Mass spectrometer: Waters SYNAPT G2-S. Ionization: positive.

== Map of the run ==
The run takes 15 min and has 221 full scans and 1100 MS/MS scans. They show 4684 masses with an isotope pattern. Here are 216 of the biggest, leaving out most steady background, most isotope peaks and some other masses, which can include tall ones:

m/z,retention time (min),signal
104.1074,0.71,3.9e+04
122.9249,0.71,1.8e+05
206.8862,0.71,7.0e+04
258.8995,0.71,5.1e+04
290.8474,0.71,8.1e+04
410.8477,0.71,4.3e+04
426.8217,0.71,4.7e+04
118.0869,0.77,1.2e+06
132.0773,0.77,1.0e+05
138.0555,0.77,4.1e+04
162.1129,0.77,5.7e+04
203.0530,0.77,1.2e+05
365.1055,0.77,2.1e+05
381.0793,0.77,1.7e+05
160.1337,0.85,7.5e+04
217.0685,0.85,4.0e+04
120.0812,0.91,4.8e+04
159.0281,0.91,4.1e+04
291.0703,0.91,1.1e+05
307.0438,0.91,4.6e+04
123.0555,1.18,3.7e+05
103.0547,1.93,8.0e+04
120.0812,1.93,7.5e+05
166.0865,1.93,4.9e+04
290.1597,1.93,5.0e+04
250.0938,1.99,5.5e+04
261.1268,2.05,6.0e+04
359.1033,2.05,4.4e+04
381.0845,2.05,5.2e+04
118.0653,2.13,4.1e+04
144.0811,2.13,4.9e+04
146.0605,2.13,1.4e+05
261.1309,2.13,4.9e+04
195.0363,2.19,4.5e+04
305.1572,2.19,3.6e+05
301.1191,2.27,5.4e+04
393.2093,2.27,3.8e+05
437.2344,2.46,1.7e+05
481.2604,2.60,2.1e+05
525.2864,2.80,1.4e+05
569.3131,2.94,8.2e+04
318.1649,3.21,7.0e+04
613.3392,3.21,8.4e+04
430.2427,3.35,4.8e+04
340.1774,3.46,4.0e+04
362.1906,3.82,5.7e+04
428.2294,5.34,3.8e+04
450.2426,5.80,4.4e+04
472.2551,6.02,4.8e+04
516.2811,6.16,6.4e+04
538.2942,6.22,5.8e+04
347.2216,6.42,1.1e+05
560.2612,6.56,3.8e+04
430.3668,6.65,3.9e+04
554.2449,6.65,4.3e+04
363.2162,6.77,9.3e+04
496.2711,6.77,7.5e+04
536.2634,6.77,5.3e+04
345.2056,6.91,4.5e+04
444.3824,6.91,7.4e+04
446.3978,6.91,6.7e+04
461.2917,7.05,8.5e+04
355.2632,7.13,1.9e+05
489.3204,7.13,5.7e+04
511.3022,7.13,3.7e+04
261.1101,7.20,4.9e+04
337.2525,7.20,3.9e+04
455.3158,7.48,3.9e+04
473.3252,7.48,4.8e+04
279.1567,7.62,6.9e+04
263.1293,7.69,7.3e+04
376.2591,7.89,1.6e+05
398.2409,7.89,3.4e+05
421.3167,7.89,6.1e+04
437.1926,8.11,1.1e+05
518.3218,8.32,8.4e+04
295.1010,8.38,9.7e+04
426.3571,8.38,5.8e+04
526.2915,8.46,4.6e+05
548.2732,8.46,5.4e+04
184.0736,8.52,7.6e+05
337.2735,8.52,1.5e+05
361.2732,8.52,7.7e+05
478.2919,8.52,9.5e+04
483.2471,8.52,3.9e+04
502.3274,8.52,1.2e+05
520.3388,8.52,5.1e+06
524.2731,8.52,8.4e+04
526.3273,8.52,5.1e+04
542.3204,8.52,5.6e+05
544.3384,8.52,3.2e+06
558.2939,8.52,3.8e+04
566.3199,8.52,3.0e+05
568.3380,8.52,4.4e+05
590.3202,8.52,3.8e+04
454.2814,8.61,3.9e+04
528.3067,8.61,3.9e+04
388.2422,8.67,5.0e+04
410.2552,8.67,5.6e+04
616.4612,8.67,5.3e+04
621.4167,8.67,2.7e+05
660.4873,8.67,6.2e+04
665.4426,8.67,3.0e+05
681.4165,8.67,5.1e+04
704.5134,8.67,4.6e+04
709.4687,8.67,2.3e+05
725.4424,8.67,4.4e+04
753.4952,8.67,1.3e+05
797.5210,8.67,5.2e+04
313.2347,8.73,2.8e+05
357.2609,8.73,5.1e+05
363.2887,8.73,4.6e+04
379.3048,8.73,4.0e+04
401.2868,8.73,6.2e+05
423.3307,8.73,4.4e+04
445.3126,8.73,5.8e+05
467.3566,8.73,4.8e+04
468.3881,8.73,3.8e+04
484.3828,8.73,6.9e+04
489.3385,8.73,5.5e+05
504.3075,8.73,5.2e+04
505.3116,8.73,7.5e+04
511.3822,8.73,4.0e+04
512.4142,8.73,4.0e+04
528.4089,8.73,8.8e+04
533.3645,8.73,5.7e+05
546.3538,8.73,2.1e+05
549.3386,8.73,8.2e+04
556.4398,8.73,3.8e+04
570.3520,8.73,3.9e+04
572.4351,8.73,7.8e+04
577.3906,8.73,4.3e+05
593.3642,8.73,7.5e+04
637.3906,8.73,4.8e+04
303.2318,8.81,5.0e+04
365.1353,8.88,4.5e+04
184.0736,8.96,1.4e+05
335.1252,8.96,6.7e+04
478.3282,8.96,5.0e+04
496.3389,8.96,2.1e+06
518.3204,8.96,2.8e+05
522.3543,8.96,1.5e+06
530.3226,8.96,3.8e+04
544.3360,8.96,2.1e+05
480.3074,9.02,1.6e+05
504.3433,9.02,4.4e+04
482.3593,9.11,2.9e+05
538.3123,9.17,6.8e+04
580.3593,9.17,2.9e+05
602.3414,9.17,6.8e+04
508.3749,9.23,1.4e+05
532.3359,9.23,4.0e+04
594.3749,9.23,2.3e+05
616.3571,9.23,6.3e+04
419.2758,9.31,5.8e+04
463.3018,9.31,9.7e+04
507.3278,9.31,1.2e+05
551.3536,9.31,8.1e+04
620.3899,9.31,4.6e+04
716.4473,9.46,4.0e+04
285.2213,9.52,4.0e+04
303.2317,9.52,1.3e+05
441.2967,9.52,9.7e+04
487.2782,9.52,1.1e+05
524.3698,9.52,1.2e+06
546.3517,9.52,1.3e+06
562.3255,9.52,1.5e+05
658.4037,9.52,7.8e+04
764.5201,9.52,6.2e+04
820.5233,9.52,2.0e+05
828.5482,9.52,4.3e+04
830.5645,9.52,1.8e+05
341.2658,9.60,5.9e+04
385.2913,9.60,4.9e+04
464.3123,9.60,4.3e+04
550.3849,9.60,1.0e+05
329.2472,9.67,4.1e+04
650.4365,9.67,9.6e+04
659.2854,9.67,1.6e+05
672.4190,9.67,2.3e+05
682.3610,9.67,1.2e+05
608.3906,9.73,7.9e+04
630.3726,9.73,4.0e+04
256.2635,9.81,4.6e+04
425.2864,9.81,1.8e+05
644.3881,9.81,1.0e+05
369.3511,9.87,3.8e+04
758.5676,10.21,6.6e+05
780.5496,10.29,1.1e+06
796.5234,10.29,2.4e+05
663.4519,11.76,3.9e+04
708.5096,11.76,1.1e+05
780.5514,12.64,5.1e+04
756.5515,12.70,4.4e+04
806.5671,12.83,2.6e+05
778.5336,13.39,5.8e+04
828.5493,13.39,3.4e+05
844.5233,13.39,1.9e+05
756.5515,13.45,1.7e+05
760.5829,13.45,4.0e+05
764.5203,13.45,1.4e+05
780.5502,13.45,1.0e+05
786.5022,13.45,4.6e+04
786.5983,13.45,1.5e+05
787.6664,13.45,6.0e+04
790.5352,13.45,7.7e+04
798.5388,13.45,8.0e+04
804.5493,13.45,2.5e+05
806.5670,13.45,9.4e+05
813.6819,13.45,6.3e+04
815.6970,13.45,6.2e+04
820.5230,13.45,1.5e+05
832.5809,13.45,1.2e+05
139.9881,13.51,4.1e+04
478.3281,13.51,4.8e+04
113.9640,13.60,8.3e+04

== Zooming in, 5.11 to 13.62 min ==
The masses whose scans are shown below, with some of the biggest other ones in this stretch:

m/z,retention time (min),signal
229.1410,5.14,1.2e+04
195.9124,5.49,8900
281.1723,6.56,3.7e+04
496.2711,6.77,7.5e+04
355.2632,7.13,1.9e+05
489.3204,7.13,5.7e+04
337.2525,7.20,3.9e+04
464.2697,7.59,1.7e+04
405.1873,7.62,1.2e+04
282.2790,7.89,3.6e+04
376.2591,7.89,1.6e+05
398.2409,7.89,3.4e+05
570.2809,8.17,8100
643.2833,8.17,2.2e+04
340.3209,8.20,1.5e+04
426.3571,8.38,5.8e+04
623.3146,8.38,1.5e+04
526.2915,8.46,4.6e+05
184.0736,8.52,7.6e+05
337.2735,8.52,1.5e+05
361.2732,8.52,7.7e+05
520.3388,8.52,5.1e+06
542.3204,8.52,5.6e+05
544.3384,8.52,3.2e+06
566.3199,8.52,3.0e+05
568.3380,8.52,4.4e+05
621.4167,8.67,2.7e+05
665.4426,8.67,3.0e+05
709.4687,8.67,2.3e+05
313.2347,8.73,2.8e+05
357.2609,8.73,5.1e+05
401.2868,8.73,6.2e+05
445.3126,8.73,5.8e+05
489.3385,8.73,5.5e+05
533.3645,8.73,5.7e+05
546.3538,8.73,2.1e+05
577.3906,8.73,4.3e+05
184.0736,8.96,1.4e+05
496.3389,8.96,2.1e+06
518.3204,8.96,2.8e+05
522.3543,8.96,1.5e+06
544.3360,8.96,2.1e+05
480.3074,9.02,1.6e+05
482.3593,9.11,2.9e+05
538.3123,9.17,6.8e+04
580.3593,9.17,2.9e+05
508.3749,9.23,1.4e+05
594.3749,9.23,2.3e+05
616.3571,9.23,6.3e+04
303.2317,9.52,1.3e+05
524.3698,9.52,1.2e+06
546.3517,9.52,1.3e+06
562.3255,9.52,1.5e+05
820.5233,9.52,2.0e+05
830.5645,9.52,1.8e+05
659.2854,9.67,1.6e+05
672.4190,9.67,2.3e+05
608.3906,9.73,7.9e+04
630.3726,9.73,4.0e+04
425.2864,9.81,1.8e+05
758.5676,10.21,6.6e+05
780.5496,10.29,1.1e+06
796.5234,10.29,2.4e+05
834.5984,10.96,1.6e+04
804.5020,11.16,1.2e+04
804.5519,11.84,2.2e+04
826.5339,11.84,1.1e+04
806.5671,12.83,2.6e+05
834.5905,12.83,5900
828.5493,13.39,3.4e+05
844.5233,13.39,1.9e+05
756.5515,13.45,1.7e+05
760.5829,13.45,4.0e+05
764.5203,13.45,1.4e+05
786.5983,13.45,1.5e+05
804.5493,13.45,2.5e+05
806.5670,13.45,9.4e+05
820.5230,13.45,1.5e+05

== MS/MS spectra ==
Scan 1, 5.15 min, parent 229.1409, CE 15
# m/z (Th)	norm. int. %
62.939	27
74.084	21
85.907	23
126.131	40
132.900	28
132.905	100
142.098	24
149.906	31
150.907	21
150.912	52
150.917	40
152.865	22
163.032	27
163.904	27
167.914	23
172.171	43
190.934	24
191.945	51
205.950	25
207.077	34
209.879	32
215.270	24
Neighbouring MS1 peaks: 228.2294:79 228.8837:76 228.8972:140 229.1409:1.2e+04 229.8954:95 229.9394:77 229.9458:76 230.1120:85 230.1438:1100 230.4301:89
No formula scored well. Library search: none.

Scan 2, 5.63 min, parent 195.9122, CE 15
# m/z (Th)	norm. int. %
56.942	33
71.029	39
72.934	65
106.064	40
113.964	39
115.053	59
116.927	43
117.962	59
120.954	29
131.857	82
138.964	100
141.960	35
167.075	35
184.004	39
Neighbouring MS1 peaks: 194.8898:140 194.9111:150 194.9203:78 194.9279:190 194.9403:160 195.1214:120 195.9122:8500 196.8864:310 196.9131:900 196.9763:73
Reads as inorganic or metal-containing ion. This scan alone may not settle the call. (p = 0.78)

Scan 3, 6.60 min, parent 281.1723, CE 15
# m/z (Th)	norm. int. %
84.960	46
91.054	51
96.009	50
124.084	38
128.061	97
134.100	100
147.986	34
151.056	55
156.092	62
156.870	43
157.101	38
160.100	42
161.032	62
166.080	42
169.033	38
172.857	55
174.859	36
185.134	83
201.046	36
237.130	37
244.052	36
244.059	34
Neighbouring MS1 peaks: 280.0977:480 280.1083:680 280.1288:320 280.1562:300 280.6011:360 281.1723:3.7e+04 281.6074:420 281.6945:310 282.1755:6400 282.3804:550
No formula scored well. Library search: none.

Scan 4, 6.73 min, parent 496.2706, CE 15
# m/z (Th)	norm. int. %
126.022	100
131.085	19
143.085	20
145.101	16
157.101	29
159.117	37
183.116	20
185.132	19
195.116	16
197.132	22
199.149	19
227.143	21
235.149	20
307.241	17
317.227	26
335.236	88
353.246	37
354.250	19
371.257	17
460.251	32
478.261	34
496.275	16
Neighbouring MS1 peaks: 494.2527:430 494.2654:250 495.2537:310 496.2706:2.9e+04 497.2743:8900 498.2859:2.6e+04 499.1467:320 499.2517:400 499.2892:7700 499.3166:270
Likely CC(CCC(=O)NCCS(=O)(=O)O)C1CCC2C3C(O)CC4CC(=O)CCC4(C)C3CC(O)C12C or a close isomer (C26H43NO7S, [M+H-H2O]+). (p = 0.80).
Candidates, with the chance of each:
  0.19 CC(CCC(=O)NCCS(=O)(=O)O)C1CCC2C3C(O)CC4CC(=O)CCC4(C)C3CC(O)C12C as [M+H-H2O]+
  0.11 CC(CCC(=O)NCCS(=O)(=O)O)C1CCC2C3CCC4CC(=O)CCC4(C)C3=CC(O)C12C as [M+H]+ (in silico)
  0.70 something else
Annotated peaks:
  496.275 C26H42NO6S+ precursor
  317.227 C24H29+
  235.149 C18H19+
  227.143 C16H19O+
  199.149 C15H19+
  197.132 C15H17+
  159.117 C12H15+
  157.101 C12H13+
  145.101 C11H13+
  143.085 C11H11+
  131.085 C10H11+
  126.022 C2H8NO3S+

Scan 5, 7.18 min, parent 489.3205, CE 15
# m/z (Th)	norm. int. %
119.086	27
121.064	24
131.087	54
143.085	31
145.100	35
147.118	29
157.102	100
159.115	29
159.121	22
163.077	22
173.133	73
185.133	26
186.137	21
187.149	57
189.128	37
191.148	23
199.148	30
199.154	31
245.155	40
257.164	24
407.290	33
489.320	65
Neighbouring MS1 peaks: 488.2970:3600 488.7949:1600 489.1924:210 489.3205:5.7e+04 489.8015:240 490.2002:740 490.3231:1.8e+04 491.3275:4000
The ion is C29H45O6+.

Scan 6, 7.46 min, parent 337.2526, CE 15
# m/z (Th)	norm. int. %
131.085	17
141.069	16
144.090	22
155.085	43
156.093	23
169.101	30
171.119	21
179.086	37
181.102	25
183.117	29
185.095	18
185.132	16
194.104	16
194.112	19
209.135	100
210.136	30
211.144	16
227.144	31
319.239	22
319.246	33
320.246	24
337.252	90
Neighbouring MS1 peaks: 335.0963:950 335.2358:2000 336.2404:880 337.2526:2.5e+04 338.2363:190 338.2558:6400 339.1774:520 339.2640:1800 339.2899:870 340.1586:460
Reads as calcium adduct ion (CaC18H37N2O+). (p = 0.60)

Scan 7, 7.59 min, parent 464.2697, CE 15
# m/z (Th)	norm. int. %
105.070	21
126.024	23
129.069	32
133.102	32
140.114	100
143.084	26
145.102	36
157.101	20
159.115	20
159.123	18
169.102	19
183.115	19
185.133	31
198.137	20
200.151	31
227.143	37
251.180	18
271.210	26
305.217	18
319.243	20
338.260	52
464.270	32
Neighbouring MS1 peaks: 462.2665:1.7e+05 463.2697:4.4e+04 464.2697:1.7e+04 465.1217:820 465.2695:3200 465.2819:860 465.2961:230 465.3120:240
No formula scored well. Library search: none.

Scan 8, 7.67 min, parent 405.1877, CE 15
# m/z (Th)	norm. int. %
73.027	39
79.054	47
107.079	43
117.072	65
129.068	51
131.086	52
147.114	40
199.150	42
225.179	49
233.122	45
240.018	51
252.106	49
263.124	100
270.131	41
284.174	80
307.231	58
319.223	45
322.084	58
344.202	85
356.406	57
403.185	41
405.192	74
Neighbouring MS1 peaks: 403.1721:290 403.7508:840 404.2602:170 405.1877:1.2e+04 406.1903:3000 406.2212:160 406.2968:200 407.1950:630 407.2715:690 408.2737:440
Ion formula probably C20H30NaO7+. Some main peaks are unassigned, so the spectrum may be mixed.

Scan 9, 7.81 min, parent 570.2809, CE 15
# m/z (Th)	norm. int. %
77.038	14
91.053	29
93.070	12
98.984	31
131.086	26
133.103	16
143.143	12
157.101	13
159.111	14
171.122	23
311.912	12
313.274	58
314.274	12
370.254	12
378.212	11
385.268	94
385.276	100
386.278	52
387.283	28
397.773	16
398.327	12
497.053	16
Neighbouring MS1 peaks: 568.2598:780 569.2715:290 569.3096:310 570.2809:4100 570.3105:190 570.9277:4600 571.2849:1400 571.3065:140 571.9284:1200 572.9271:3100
A weak lead: LPS 22:6, C28H44NO9P, [M+H]+. (p = 0.56) The spectrum may be mixed.
Annotated peaks:
  385.276 C25H37O3+
  370.254 C27H32N+
  313.274 C19H37O3+
  157.101 C12H13+
  143.143 C9H19O+
  131.086 C10H11+
  98.984 H4O4P+
  93.070 C7H9+
  77.038 C6H5+

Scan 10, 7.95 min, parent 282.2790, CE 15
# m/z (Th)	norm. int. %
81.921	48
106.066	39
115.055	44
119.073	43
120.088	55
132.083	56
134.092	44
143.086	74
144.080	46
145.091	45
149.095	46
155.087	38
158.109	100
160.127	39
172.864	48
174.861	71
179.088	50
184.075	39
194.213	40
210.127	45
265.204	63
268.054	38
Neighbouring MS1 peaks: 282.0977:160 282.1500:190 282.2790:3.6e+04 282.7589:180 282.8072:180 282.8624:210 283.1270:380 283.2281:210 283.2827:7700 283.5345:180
No formula scored well. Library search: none.

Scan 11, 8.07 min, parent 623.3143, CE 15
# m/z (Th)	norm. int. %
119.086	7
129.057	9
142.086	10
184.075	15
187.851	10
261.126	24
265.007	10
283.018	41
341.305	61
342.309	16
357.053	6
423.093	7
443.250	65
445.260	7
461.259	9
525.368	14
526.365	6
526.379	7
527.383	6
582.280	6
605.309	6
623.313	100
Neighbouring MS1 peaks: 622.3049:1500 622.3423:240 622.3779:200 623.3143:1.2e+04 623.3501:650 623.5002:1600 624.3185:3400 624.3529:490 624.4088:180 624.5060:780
Tentative formulas, best first: C27H53N4O6P2S+, score 0.31. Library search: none.

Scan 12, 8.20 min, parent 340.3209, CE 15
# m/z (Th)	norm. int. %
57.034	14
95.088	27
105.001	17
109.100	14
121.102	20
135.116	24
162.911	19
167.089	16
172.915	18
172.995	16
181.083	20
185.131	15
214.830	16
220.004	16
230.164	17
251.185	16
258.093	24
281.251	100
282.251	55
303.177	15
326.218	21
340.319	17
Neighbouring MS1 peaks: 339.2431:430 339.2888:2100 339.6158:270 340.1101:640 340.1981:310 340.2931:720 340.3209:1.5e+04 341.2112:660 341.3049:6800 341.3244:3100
Ion formula probably C21H42NO2+. This scan alone may not settle the call. Some main peaks are unassigned, so the spectrum may be mixed.

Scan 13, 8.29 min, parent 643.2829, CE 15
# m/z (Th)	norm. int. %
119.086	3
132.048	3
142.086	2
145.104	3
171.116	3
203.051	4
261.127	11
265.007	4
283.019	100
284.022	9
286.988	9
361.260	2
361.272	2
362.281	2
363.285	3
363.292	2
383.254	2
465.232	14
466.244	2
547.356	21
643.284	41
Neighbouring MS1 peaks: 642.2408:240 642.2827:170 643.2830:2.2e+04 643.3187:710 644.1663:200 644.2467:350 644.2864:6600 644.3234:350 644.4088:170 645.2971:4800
A weak lead: LPI 20:4, C29H49O12P, [M+Na]+. (p = 0.65).
Annotated peaks:
  643.284 C29H49NaO12P+ precursor
  283.019 C6H13NaO9P+

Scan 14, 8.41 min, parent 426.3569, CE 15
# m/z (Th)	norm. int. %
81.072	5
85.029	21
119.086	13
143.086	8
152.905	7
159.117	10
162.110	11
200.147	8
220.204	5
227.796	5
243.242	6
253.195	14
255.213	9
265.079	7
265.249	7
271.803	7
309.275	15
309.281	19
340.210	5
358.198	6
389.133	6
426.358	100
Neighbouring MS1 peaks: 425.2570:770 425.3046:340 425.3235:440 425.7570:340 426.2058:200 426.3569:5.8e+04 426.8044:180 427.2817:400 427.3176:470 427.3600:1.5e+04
Ion formula probably C25H48NO4+.

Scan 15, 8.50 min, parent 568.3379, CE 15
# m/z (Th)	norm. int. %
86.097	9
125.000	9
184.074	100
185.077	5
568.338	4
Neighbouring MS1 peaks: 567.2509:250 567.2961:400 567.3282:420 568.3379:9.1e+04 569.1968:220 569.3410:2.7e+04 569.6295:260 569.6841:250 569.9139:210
Likely the lipid LPC 22:6 (C30H50NO7P, [M+H]+). (p = 0.83).
Annotated peaks:
  568.338 C30H51NO7P+ precursor
  184.074 C5H15NO4P+
  125.000 C2H6O4P+
  86.097 C5H12N+

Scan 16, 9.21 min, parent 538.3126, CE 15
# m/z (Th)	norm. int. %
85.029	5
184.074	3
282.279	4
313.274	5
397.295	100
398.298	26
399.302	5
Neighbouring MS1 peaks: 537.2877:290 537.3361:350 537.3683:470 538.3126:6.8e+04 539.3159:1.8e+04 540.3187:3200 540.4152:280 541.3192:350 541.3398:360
The ion is C25H49NO9P+.

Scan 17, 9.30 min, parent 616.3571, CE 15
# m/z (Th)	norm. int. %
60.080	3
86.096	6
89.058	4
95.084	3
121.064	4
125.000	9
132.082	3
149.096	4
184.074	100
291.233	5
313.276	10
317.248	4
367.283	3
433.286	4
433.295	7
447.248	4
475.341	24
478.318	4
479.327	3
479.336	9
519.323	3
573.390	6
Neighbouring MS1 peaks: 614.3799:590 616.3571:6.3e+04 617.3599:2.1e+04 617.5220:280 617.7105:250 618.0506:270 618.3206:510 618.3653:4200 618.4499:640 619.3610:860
Ion formula probably C29H56NNaO9P+. (p = 0.66).
Annotated peaks:
  479.336 C26H48NaO6+
  475.341 C27H48NaO5+
  313.276 C19H37O3+
  291.233 C19H31O2+
  149.096 C10H13O+
  86.096 C5H12N+

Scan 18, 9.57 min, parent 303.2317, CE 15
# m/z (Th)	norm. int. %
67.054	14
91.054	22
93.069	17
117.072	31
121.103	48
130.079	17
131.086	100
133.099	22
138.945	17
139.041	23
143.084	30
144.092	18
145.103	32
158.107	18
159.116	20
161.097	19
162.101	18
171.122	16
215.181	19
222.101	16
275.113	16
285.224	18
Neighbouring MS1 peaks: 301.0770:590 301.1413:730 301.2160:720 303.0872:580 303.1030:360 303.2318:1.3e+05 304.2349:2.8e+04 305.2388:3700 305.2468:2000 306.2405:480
Ion formula probably C20H31O2+. This scan alone may not settle the call. Some main peaks are unassigned, so the spectrum may be mixed.

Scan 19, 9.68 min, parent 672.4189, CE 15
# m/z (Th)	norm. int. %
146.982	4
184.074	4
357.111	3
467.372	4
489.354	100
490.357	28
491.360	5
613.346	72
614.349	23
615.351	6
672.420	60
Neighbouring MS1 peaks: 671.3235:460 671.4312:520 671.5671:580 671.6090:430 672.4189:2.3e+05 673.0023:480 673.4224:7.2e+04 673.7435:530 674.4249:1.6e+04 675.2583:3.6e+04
The ion is C33H64NNaO9P+. This ion alone may not settle the call.

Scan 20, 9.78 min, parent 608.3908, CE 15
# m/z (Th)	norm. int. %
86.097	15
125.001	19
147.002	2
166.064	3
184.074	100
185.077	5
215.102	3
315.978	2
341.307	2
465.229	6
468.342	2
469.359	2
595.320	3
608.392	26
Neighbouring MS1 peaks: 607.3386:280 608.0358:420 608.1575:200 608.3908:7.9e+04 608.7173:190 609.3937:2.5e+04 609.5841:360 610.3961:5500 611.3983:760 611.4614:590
Ion formula probably C30H59NO9P+. This scan alone may not settle the call. (p = 0.75).
Annotated peaks:
  608.392 C30H59NO9P+ precursor
  184.074 C5H15NO4P+
  125.001 C2H6O4P+
  86.097 C5H12N+

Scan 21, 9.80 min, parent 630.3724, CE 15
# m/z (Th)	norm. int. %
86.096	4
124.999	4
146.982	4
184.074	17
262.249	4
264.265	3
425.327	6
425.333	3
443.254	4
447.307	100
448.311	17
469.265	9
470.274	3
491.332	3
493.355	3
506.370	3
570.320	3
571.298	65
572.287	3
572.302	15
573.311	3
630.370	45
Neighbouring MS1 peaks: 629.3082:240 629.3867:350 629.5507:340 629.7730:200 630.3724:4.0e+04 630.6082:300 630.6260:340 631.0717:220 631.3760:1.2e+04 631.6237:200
The ion is C30H58NNaO9P+. This ion alone may not settle the call.

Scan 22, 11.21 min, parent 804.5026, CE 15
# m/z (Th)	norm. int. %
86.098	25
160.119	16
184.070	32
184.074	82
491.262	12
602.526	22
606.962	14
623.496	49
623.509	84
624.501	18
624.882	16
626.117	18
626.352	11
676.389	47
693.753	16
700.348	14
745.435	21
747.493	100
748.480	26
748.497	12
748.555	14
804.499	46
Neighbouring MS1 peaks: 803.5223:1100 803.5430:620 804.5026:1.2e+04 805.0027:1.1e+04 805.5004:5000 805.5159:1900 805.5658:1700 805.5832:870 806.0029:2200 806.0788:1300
No formula scored well. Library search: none. The spectrum may be mixed.

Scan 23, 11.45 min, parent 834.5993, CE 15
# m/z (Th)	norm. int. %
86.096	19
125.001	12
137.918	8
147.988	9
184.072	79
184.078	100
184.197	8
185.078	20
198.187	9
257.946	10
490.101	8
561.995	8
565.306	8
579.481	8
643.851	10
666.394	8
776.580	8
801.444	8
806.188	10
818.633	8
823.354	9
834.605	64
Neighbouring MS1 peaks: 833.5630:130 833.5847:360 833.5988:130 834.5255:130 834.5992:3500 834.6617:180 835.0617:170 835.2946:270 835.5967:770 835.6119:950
The ion is C48H85NO8P+. This scan alone may not settle the call.

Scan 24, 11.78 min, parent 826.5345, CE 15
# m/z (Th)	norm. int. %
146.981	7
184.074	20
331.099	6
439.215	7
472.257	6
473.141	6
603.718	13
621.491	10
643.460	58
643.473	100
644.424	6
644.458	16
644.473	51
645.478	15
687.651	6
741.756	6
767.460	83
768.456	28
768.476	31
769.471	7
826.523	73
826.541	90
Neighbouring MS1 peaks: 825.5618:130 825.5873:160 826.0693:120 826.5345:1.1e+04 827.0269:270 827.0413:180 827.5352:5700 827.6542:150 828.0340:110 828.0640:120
Ion C46H78NNaO8P+, likely [M+Na]+ of C46H78NO8P; structure open.

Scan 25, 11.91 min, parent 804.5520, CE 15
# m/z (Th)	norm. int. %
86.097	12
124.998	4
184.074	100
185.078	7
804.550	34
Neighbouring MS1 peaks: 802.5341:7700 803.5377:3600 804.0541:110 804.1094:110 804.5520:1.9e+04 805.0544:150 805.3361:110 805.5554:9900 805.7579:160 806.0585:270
Comes out with scan 24, and the two masses fit one molecule, C46H78NO8P, as [M+Na]+ there and [M+H]+ here. [M+H]+ of PC 38:7, C46H78NO8P (rule-based lipid annotation). Only the total of carbons and double bonds is known.
Annotated peaks:
  184.074 C5H15NO4P+
  86.097 C5H12N+

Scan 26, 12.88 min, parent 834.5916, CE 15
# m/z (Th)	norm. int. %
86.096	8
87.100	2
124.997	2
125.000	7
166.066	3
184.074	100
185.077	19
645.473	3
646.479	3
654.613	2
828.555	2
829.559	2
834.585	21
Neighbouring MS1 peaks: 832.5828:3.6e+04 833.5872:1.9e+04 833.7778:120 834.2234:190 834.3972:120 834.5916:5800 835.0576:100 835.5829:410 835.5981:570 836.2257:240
Likely the lipid PC 40:7 (C48H82NO8P, [M+H]+). What was isolated is the M+2 isotope of that ion. (p = 0.76)

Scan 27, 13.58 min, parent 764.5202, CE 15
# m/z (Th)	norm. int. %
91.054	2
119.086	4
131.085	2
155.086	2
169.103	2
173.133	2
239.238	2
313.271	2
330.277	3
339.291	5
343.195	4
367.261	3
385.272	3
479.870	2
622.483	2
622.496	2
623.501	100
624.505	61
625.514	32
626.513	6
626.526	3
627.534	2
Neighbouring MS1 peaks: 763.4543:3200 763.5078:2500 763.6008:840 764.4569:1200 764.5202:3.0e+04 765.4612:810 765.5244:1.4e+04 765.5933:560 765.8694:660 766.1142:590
The ion is C43H75NO8P+.

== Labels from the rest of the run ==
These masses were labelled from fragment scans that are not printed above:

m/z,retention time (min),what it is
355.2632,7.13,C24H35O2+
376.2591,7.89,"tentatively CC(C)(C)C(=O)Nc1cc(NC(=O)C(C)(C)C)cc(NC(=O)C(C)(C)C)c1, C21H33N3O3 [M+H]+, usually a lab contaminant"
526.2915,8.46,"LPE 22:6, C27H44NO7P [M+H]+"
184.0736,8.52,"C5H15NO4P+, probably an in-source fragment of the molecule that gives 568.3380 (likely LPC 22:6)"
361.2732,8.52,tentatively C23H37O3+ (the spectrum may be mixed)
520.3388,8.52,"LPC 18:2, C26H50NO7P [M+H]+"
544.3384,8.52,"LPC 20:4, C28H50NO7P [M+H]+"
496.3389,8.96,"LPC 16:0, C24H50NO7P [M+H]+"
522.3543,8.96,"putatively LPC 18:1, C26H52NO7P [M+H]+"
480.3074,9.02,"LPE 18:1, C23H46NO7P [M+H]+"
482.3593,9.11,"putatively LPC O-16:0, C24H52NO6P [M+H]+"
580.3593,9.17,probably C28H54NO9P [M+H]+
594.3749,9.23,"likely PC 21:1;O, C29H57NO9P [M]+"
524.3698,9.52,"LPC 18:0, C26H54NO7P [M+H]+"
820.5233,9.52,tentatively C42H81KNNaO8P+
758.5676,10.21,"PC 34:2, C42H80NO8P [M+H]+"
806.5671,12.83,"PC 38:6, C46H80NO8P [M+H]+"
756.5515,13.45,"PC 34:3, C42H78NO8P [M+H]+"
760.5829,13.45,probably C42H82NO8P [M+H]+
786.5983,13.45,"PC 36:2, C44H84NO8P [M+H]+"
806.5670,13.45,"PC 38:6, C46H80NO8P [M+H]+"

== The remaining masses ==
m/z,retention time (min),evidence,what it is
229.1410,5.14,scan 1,not assigned
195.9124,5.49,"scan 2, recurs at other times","probably an inorganic or metal-containing ion (perhaps background, or a peak's tail)"
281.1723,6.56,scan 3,not assigned
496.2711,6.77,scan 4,"likely CC(CCC(=O)NCCS(=O)(=O)O)C1CCC2C3C(O)CC4CC(=O)CCC4(C)C3CC(O)C12C or an isomer, C26H43NO7S [M+H-H2O]+"
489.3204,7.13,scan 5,probably C29H45O6+
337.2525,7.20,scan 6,probably a calcium adduct ion
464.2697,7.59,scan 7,not assigned
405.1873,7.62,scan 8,tentatively C20H30NaO7+ (the spectrum may be mixed)
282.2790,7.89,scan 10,not assigned
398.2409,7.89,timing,"probably [M+Na]+ of the molecule that gives 376.2591 (C21H33N3O3), usually a lab contaminant"
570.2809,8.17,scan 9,"tentatively LPS 22:6, C28H44NO9P [M+H]+ (the spectrum may be mixed)"
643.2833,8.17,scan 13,"tentatively LPI 20:4, C29H49O12P [M+Na]+"
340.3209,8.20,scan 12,tentatively C21H42NO2+ (the spectrum may be mixed)
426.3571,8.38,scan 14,tentatively C25H48NO4+
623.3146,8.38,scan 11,not assigned
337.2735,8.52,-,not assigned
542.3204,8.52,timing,probably [M+Na]+ of the molecule that gives 520.3388 (LPC 18:2)
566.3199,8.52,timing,probably [M+Na]+ of the molecule that gives 544.3384 (LPC 20:4)
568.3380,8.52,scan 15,"likely LPC 22:6, C30H50NO7P [M+H]+"
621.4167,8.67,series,"likely an ethoxylated polymer, in a series 44.026 Da apart in neutral mass"
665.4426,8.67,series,"likely an ethoxylated polymer, in a series 44.026 Da apart in neutral mass"
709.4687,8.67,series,"likely an ethoxylated polymer, in a series 44.026 Da apart in neutral mass"
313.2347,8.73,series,"likely an ethoxylated polymer, in a series 44.026 Da apart in neutral mass"
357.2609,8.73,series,"likely an ethoxylated polymer, in a series 44.026 Da apart in neutral mass"
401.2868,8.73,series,"likely an ethoxylated polymer, in a series 44.026 Da apart in neutral mass"
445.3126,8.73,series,"likely an ethoxylated polymer, in a series 44.026 Da apart in neutral mass"
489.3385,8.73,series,"likely an ethoxylated polymer, in a series 44.026 Da apart in neutral mass"
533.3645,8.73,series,"likely an ethoxylated polymer, in a series 44.026 Da apart in neutral mass"
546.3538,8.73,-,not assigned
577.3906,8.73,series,"likely an ethoxylated polymer, in a series 44.026 Da apart in neutral mass"
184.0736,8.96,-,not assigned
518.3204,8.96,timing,probably [M+Na]+ of the molecule that gives 496.3389 (LPC 16:0)
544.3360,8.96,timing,probably [M+Na]+ of the molecule that gives 522.3543 (putatively LPC 18:1)
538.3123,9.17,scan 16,probably C25H49NO9P+
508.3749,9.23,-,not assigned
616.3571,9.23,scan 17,tentatively C29H56NNaO9P+
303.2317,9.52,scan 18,tentatively C20H31O2+ (the spectrum may be mixed)
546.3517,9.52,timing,probably [M+Na]+ of the molecule that gives 524.3698 (LPC 18:0)
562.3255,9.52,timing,probably [M+K]+ of the molecule that gives 524.3698 (LPC 18:0)
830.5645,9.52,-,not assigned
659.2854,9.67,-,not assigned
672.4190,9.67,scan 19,probably C33H64NNaO9P+
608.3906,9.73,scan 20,tentatively C30H59NO9P+
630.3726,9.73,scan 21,probably C30H58NNaO9P+
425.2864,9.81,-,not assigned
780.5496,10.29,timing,probably [M+Na]+ of the molecule that gives 758.5676 (PC 34:2)
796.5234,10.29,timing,probably [M+K]+ of the molecule that gives 758.5676 (PC 34:2)
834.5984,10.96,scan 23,probably C48H85NO8P+
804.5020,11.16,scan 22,not assigned
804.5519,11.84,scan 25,"PC 38:7, C46H78NO8P [M+H]+"
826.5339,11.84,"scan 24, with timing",probably [M+Na]+ of the molecule that gives 804.5519 (PC 38:7)
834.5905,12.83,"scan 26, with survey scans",probably an isotope peak of 832.5825
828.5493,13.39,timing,probably [M+Na]+ of the molecule that gives 806.5670 (PC 38:6)
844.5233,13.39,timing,probably [M+K]+ of the molecule that gives 806.5670 (PC 38:6)
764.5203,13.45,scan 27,probably C43H75NO8P+
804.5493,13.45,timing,probably [M+2Na-H]+ of the molecule that gives 760.5829 (C42H82NO8P)
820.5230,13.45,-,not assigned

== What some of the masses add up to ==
- At 7.89 min, 2 masses probably come from one molecule, tentatively CC(C)(C)C(=O)Nc1cc(NC(=O)C(C)(C)C)cc(NC(=O)C(C)(C)C)c1 (C21H33N3O3), usually a lab contaminant: 376.2591 [M+H]+ and 398.2409 [M+Na]+.
- At 8.52 min, 2 masses probably come from one molecule, likely LPC 22:6 (C30H50NO7P): 568.3380 [M+H]+ and 184.0736 fragment.
- At 8.52 min, 2 masses probably come from one molecule, LPC 18:2 (C26H50NO7P): 520.3388 [M+H]+ and 542.3204 [M+Na]+.
- At 8.52 min, 2 masses probably come from one molecule, LPC 20:4 (C28H50NO7P): 544.3384 [M+H]+ and 566.3199 [M+Na]+.
- At 8.96 min, 2 masses probably come from one molecule, LPC 16:0 (C24H50NO7P): 496.3389 [M+H]+ and 518.3204 [M+Na]+.
- At 8.96 min, 2 masses probably come from one molecule, putatively LPC 18:1 (C26H52NO7P): 522.3543 [M+H]+ and 544.3360 [M+Na]+.
- At 9.52 min, 3 masses probably come from one molecule, LPC 18:0 (C26H54NO7P): 524.3698 [M+H]+, 546.3517 [M+Na]+ and 562.3255 [M+K]+.
- At 10.21 min, 3 masses probably come from one molecule, PC 34:2 (C42H80NO8P): 758.5676 [M+H]+, 780.5496 [M+Na]+ and 796.5234 [M+K]+.
- At 11.84 min, 2 masses probably come from one molecule, PC 38:7 (C46H78NO8P): 804.5519 [M+H]+ and 826.5339 [M+Na]+.
- At 13.45 min, 3 masses probably come from one molecule, PC 38:6 (C46H80NO8P): 806.5670 [M+H]+, 828.5493 [M+Na]+ and 844.5233 [M+K]+.
- At 13.45 min, 2 masses probably come from one molecule, C42H82NO8P: 760.5829 [M+H]+ and 804.5493 [M+2Na-H]+.